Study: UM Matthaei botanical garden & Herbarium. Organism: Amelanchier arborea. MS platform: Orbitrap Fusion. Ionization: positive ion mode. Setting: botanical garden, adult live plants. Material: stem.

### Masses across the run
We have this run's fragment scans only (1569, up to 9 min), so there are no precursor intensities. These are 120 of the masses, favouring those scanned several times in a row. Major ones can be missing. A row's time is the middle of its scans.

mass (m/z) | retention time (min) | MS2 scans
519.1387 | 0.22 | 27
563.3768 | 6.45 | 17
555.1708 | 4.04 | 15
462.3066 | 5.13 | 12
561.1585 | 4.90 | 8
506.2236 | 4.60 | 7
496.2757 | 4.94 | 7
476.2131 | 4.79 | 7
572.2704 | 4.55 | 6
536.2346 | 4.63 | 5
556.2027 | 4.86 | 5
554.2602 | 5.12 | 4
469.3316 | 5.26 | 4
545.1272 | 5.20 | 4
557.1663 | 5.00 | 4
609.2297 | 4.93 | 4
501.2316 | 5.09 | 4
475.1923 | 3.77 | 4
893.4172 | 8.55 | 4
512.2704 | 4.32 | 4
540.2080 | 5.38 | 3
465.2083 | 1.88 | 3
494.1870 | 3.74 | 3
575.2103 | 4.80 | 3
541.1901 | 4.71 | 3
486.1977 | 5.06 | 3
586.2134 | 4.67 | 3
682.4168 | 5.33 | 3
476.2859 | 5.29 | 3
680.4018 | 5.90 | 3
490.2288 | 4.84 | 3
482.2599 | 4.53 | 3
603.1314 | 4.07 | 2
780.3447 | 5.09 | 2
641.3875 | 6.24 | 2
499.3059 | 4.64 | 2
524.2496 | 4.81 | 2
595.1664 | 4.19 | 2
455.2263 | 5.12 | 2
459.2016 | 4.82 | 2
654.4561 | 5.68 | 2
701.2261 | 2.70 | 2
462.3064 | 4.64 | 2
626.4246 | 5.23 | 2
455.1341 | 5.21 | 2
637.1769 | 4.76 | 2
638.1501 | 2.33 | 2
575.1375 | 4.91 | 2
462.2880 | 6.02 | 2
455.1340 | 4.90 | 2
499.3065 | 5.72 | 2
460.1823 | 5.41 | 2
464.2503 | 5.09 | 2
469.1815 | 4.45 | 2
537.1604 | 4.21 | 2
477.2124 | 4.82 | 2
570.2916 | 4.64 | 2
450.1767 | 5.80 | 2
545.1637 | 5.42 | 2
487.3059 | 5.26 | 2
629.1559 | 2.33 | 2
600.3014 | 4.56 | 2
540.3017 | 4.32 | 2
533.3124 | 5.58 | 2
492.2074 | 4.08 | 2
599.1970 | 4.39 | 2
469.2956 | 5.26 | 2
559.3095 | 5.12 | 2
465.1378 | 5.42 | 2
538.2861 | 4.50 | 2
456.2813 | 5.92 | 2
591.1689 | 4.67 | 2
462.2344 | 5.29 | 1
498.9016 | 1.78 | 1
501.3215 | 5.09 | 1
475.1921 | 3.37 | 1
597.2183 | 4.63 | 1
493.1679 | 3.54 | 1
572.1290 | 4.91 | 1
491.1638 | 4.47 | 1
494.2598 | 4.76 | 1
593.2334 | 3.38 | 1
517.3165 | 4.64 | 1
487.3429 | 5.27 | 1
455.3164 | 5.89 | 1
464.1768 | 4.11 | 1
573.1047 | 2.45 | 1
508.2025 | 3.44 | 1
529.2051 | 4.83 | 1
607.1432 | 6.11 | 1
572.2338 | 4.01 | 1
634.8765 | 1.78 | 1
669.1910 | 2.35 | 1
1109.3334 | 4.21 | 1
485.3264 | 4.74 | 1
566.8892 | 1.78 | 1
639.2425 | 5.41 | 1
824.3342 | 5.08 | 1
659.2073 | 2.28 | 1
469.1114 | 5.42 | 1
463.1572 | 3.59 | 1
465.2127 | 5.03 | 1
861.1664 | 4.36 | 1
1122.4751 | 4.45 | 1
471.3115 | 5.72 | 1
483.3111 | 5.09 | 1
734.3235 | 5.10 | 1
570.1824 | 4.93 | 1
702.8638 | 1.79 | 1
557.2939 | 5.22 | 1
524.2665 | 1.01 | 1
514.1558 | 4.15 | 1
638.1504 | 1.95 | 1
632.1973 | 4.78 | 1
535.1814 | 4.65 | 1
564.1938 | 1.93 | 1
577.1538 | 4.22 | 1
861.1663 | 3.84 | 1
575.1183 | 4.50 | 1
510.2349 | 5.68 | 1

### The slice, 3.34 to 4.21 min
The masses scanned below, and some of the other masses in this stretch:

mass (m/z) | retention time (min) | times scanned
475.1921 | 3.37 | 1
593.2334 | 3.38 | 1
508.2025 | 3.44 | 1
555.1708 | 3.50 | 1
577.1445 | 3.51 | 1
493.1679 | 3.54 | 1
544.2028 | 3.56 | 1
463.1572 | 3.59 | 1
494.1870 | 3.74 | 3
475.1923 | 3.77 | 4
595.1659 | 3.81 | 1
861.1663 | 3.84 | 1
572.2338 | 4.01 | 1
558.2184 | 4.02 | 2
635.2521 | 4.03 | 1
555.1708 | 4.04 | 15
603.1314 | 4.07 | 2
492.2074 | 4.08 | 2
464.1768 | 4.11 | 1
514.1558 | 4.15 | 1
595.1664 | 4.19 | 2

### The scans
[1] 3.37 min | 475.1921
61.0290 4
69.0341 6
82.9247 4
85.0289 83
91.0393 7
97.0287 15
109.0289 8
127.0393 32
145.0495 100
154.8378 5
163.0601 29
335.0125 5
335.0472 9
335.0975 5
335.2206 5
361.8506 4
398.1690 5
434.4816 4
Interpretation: Putatively amygdalin (C20H27NO11, [M+NH4]+): N#CC(OC1OC(COC2OC(CO)C(O)C(O)C2O)C(O)C(O)C1O)c1ccccc1 A positional isomer or stereoisomer could give the same spectrum. (Organooxygen compounds).
Fragment ions:
  163.0601 C6H11O5+
  145.0495 C6H9O4+
  127.0393 C6H7O3+
  109.0289 C6H5O2+
  97.0287 C5H5O2+
  91.0393 C3H7O3+
  85.0289 C4H5O2+
  69.0341 C4H5O+

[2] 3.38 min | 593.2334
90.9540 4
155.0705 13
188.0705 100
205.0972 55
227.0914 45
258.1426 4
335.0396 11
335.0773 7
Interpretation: By mass alone: 155.0705 C8H11O3+. Candidate ion formulas, none certain: C28H37N2O12+ 0.24.

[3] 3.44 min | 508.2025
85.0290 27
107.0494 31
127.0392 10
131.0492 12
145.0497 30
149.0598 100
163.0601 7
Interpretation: Ion C21H34NO13+, likely [M+NH4]+ of C21H30O13; structure open. (p = 0.98).
Fragment ions:
  163.0601 C6H11O5+
  149.0598 C9H9O2+
  145.0497 C6H9O4+
  131.0492 C9H7O+
  127.0392 C6H7O3+
  107.0494 C7H7O+
  85.0290 C4H5O2+

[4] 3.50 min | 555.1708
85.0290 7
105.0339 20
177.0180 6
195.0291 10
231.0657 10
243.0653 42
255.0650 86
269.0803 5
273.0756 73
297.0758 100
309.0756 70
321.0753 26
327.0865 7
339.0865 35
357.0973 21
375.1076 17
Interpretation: Ion C25H31O14+, likely [M+H]+ of C25H30O14; structure open. (p = 0.99). Class: Organooxygen compounds.
Ranked candidates for C25H30O14 [M+H]+:
  O=C(c1ccccc1)c1c(O)cc(OC2OC(CO)C(O)C(O)C2O)c(C2OC(CO)C(O)C(O)C2O)c1O (in silico) 5%
  O=C(c1ccccc1)c1c(O)cc(O)c(C2OC(CO)C(O)C(O)C2O)c1OC1OC(CO)C(O)C(O)C1O (in silico) 3%
  O=C(c1ccccc1)c1c(OC2OC(CO)C(O)C(O)C2O)cc(O)c(C2OC(CO)C(O)C(O)C2O)c1O (in silico) 3%
  other 89%
Fragment ions:
  375.1076 C19H19O8+ loss of C6H12O6
  357.0973 C19H17O7+ loss of C6H14O7
  327.0865 C18H15O6+
  297.0758 C17H13O5+
  273.0756 C15H13O5+
  269.0803 C16H13O4+
  255.0650 C15H11O4+
  243.0653 C14H11O4+
  231.0657 C13H11O4+
  195.0291 C9H7O5+
  177.0180 C9H5O4+
  105.0339 C7H5O+
  85.0290 C4H5O2+

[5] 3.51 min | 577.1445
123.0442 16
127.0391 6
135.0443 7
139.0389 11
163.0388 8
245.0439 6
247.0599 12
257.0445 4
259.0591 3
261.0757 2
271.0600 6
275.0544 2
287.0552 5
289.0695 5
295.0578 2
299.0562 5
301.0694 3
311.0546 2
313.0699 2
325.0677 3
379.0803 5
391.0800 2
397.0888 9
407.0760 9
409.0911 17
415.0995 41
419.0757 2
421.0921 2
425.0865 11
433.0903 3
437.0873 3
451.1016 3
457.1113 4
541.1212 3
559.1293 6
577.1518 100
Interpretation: By mass alone: 127.0391 C6H7O3+, 123.0442 C7H7O2+.

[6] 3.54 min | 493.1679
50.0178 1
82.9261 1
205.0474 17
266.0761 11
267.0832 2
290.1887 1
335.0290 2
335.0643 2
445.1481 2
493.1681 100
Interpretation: Ion C22H30NaO11+, likely [M+Na]+ of C22H30O11; structure open. (p = 0.96).
Ranked candidates for C22H30O11 [M+Na]+:
  COc1cc(C(O)C(CO)Oc2c(OC)cc(C(O)C(O)CO)cc2OC)cc(OC)c1O (in silico) 18%
  other 82%
Fragment ions:
  493.1681 C22H30NaO11+ precursor
  445.1481 C21H26NaO9+ loss of CH4O2
  267.0832 C11H16NaO6+
  266.0761 C11H15NaO6+•
  205.0474 C9H10NaO4+

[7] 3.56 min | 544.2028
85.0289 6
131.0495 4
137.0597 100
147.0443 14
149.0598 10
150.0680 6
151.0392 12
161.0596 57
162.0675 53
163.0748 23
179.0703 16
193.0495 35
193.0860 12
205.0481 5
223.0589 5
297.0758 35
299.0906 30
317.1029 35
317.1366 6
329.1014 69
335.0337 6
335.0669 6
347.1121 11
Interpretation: Ion C24H34NO13+, likely [M+NH4]+ of C24H30O13; structure open. (p = 0.98). Class: Lignan glycosides.
Fragment ions:
  347.1121 C18H19O7+ loss of C6H15NO6
  317.1029 C17H17O6+
  299.0906 C17H15O5+
  297.0758 C17H13O5+
  193.0860 C11H13O3+
  193.0495 C10H9O4+
  179.0703 C10H11O3+
  163.0748 C10H11O2+
  162.0675 C10H10O2+•
  161.0596 C10H9O2+
  151.0392 C8H7O3+
  149.0598 C9H9O2+
  147.0443 C9H7O2+
  137.0597 C8H9O2+
  131.0495 C9H7O+
  85.0289 C4H5O2+

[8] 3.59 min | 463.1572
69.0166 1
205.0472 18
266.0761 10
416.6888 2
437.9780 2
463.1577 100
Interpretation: Ion formula C21H28NaO10+; adduct and structure open. (p = 0.93).
Fragment ions:
  463.1577 C21H28NaO10+ precursor
  266.0761 C11H15NaO6+•
  205.0472 C9H10NaO4+

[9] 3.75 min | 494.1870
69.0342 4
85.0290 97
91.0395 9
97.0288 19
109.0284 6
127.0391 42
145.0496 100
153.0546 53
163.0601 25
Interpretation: Ion C20H32NO13+, likely [M+NH4]+ of C20H28O13; structure open. (p = 1.00).
Ranked candidates for C20H28O13 [M+NH4]+:
  COC(=O)c1ccc(OC2OC(CO)C(O)C(O)C2OC2OC(CO)C(O)C(O)C2O)cc1 9%
  COC(=O)c1ccc(OC2OC(CO)C(OC3OC(CO)C(O)C(O)C3O)C(O)C2O)cc1 7%
  COC(=O)c1ccccc1OC1OC(COC2OC(CO)C(O)C(O)C2O)C(O)C(O)C1O (in silico) 7%
  COC(=O)c1ccccc1OC1OC(CO)C(O)C(O)C1OC1OC(CO)C(O)C(O)C1O 4%
  COC(=O)c1ccccc1OC1OC(CO)C(OC2OC(CO)C(O)C(O)C2O)C(O)C1O 3%
  other 70%
Fragment ions:
  163.0601 C6H11O5+
  153.0546 C8H9O3+
  145.0496 C6H9O4+
  127.0391 C6H7O3+
  109.0284 C6H5O2+
  97.0288 C5H5O2+
  91.0395 C3H7O3+
  85.0290 C4H5O2+
  69.0342 C4H5O+

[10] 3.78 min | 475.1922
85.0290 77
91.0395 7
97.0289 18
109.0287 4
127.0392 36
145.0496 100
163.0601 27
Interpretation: Level 2: amygdalin | C20H27NO11 | [M+NH4]+ | N#CC(OC1OC(COC2OC(CO)C(O)C(O)C2O)C(O)C(O)C1O)c1ccccc1 Regioisomers cannot be ruled out by MS2. (Organic oxygen compounds > Organooxygen compounds).
Fragment ions:
  163.0601 C6H11O5+
  145.0496 C6H9O4+
  127.0392 C6H7O3+
  109.0287 C6H5O2+
  97.0289 C5H5O2+
  91.0395 C3H7O3+
  85.0290 C4H5O2+

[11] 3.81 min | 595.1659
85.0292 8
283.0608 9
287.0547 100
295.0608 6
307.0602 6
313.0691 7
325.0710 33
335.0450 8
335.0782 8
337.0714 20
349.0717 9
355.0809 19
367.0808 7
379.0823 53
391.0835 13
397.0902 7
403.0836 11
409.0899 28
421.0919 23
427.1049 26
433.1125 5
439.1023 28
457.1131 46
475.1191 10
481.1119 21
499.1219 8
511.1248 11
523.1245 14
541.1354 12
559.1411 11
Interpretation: [M+H]+ of Vicenin 2 (C27H30O15); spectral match. O=c1cc(-c2ccc(O)cc2)oc2c(C3OC(CO)C(O)C(O)C3O)c(O)c(C3OC(CO)C(O)C(O)C3O)c(O)c12. (Phenylpropanoids and polyketides > Flavonoids).
Fragment ions:
  541.1354 C27H25O12+ loss of 3 H2O
  523.1245 C27H23O11+
  511.1248 C26H23O11+
  499.1219 C25H23O11+
  481.1119 C25H21O10+
  457.1131 C23H21O10+ loss of C4H10O5
  427.1049 C22H19O9+ loss of C5H12O6
  367.0808 C20H15O7+
  355.0809 C19H15O7+
  337.0714 C19H13O6+
  325.0710 C18H13O6+
  307.0602 C18H11O5+
  295.0608 C17H11O5+
  287.0547 C15H11O6+
  85.0292 C4H5O2+

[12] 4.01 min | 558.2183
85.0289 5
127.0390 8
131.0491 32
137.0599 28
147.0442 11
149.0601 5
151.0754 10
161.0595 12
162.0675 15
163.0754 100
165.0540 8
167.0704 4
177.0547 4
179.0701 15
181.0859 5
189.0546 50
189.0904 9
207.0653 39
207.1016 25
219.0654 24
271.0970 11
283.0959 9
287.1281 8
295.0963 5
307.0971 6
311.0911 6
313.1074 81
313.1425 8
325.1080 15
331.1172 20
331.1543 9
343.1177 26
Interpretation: Ion C25H36NO13+, likely [M+NH4]+ of C25H32O13; structure open. (p = 0.99).
Fragment ions:
  331.1543 C19H23O5+
  331.1172 C18H19O6+
  313.1425 C19H21O4+
  295.0963 C18H15O4+
  287.1281 C17H19O4+
  283.0959 C17H15O4+
  271.0970 C16H15O4+
  219.0654 C12H11O4+
  207.1016 C12H15O3+
  207.0653 C11H11O4+
  189.0904 C12H13O2+
  189.0546 C11H9O3+
  181.0859 C10H13O3+
  179.0701 C10H11O3+
  177.0547 C10H9O3+
  167.0704 C9H11O3+
  165.0540 C9H9O3+
  163.0754 C10H11O2+
  162.0675 C10H10O2+•
  161.0595 C10H9O2+
  151.0754 C9H11O2+
  149.0601 C9H9O2+
  147.0442 C9H7O2+
  137.0599 C8H9O2+
  131.0491 C9H7O+
  127.0390 C6H7O3+
  85.0289 C4H5O2+

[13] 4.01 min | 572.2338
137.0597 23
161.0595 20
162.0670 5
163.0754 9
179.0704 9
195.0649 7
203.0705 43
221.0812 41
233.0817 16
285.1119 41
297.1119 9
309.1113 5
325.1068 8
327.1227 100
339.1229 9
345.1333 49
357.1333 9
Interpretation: Ion C26H38NO13+, likely [M+NH4]+ of C26H34O13; structure open. (p = 1.00).
Fragment ions:
  345.1333 C19H21O6+
  309.1113 C19H17O4+
  297.1119 C18H17O4+
  285.1119 C17H17O4+
  233.0817 C13H13O4+
  221.0812 C12H13O4+
  203.0705 C12H11O3+
  195.0649 C10H11O4+
  179.0704 C10H11O3+
  163.0754 C10H11O2+
  161.0595 C10H9O2+
  137.0597 C8H9O2+

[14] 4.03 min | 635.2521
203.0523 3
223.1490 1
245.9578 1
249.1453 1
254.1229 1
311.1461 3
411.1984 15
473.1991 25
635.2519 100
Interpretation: Ion C26H44NaO16+, likely [M+Na]+ of C26H44O16; structure open. (p = 0.95).
Ranked candidates for C26H44O16 [M+Na]+:
  CC(CC=CCC(C)C(CC(=O)O)OC1OC(CO)C(O)C(O)C1O)C(CC(=O)O)OC1OC(CO)C(O)C(O)C1O 19%
  other 81%
Fragment ions:
  635.2519 C26H44NaO16+ precursor
  473.1991 C20H34NaO11+ loss of C6H10O5
  411.1984 C19H32NaO8+
  311.1461 C14H24NaO6+
  249.1453 C13H22NaO3+
  223.1490 C17H19+
  203.0523 C6H12NaO6+

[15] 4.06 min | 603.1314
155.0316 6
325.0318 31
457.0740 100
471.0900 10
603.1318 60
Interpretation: Ion C26H28NaO15+, likely [M+Na]+ of C26H28O15; structure open. (p = 1.00). Class: Flavonoids.
Fragment ions:
  603.1318 C26H28NaO15+ precursor
  471.0900 C21H20NaO11+ loss of C5H8O4
  457.0740 C20H18NaO11+ loss of C6H10O4
  325.0318 C15H10NaO7+
  155.0316 C5H8NaO4+

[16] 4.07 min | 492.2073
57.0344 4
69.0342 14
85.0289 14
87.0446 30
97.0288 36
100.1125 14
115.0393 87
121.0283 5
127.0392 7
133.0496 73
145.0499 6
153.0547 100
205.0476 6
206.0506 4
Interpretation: Ion formula C21H34NO12+; adduct and structure open. (p = 1.00).
Fragment ions:
  153.0547 C8H9O3+
  145.0499 C6H9O4+
  133.0496 C5H9O4+
  127.0392 C6H7O3+
  121.0283 C7H5O2+
  115.0393 C5H7O3+
  97.0288 C5H5O2+
  87.0446 C4H7O2+
  85.0289 C4H5O2+
  69.0342 C4H5O+
  57.0344 C3H5O+

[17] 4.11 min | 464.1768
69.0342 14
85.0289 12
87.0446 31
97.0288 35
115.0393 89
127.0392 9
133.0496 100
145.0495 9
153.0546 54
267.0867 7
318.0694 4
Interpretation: [M+NH4]+ of C19H26O12. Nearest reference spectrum Gaultherin, COC(=O)c1ccccc1OC1OC(COC2OCC(O)C(O)C2O)C(O)C(O)C1O; the fit is partial, so an isomer is as likely. Compound class: Organooxygen compounds.
Fragment ions:
  153.0546 C8H9O3+
  145.0495 C6H9O4+
  133.0496 C5H9O4+
  127.0392 C6H7O3+
  115.0393 C5H7O3+
  97.0288 C5H5O2+
  87.0446 C4H7O2+
  85.0289 C4H5O2+
  69.0342 C4H5O+

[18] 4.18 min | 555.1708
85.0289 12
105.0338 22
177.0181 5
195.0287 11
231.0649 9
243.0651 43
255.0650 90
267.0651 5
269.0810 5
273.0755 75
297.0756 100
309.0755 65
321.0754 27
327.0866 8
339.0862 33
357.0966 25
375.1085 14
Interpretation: Ion C25H31O14+, likely [M+H]+ of C25H30O14; structure open. (p = 0.99). Class: Organooxygen compounds.
Ranked candidates for C25H30O14 [M+H]+:
  O=C(c1ccccc1)c1c(O)cc(OC2OC(CO)C(O)C(O)C2O)c(C2OC(CO)C(O)C(O)C2O)c1O (in silico) 5%
  O=C(c1ccccc1)c1c(O)cc(O)c(C2OC(CO)C(O)C(O)C2O)c1OC1OC(CO)C(O)C(O)C1O (in silico) 3%
  O=C(c1ccccc1)c1c(OC2OC(CO)C(O)C(O)C2O)cc(O)c(C2OC(CO)C(O)C(O)C2O)c1O (in silico) 3%
  other 89%
Fragment ions:
  375.1085 C19H19O8+ loss of C6H12O6
  357.0966 C19H17O7+ loss of C6H14O7
  327.0866 C18H15O6+
  297.0756 C17H13O5+
  273.0755 C15H13O5+
  269.0810 C16H13O4+
  267.0651 C16H11O4+
  255.0650 C15H11O4+
  243.0651 C14H11O4+
  231.0649 C13H11O4+
  195.0287 C9H7O5+
  177.0181 C9H5O4+
  105.0338 C7H5O+
  85.0289 C4H5O2+

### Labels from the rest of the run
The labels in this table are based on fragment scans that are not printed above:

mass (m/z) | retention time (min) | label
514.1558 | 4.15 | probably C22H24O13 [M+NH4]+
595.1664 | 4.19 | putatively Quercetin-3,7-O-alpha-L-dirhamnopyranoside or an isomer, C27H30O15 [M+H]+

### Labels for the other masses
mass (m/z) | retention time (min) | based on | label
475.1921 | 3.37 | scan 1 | putatively amygdalin or an isomer, C20H27NO11 [M+NH4]+
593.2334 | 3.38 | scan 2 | unknown
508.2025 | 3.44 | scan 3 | probably C21H30O13 [M+NH4]+
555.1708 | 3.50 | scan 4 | probably C25H30O14 [M+H]+
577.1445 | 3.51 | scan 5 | unknown
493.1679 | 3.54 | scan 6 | probably C22H30O11 [M+Na]+
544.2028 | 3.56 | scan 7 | probably C24H30O13 [M+NH4]+
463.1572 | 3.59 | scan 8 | C21H28NaO10+
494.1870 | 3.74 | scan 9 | probably C20H28O13 [M+NH4]+
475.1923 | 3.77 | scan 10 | putatively amygdalin or an isomer, C20H27NO11 [M+NH4]+
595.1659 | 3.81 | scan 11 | putatively Vicenin 2, C27H30O15 [M+H]+
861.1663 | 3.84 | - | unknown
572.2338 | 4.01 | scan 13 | probably C26H34O13 [M+NH4]+
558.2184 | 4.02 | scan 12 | probably C25H32O13 [M+NH4]+
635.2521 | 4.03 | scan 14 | probably C26H44O16 [M+Na]+
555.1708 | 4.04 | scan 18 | probably C25H30O14 [M+H]+
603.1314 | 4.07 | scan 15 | probably C26H28O15 [M+Na]+
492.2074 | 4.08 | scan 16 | C21H34NO12+
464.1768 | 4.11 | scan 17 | tentatively Gaultherin or an isomer, C19H26O12 [M+NH4]+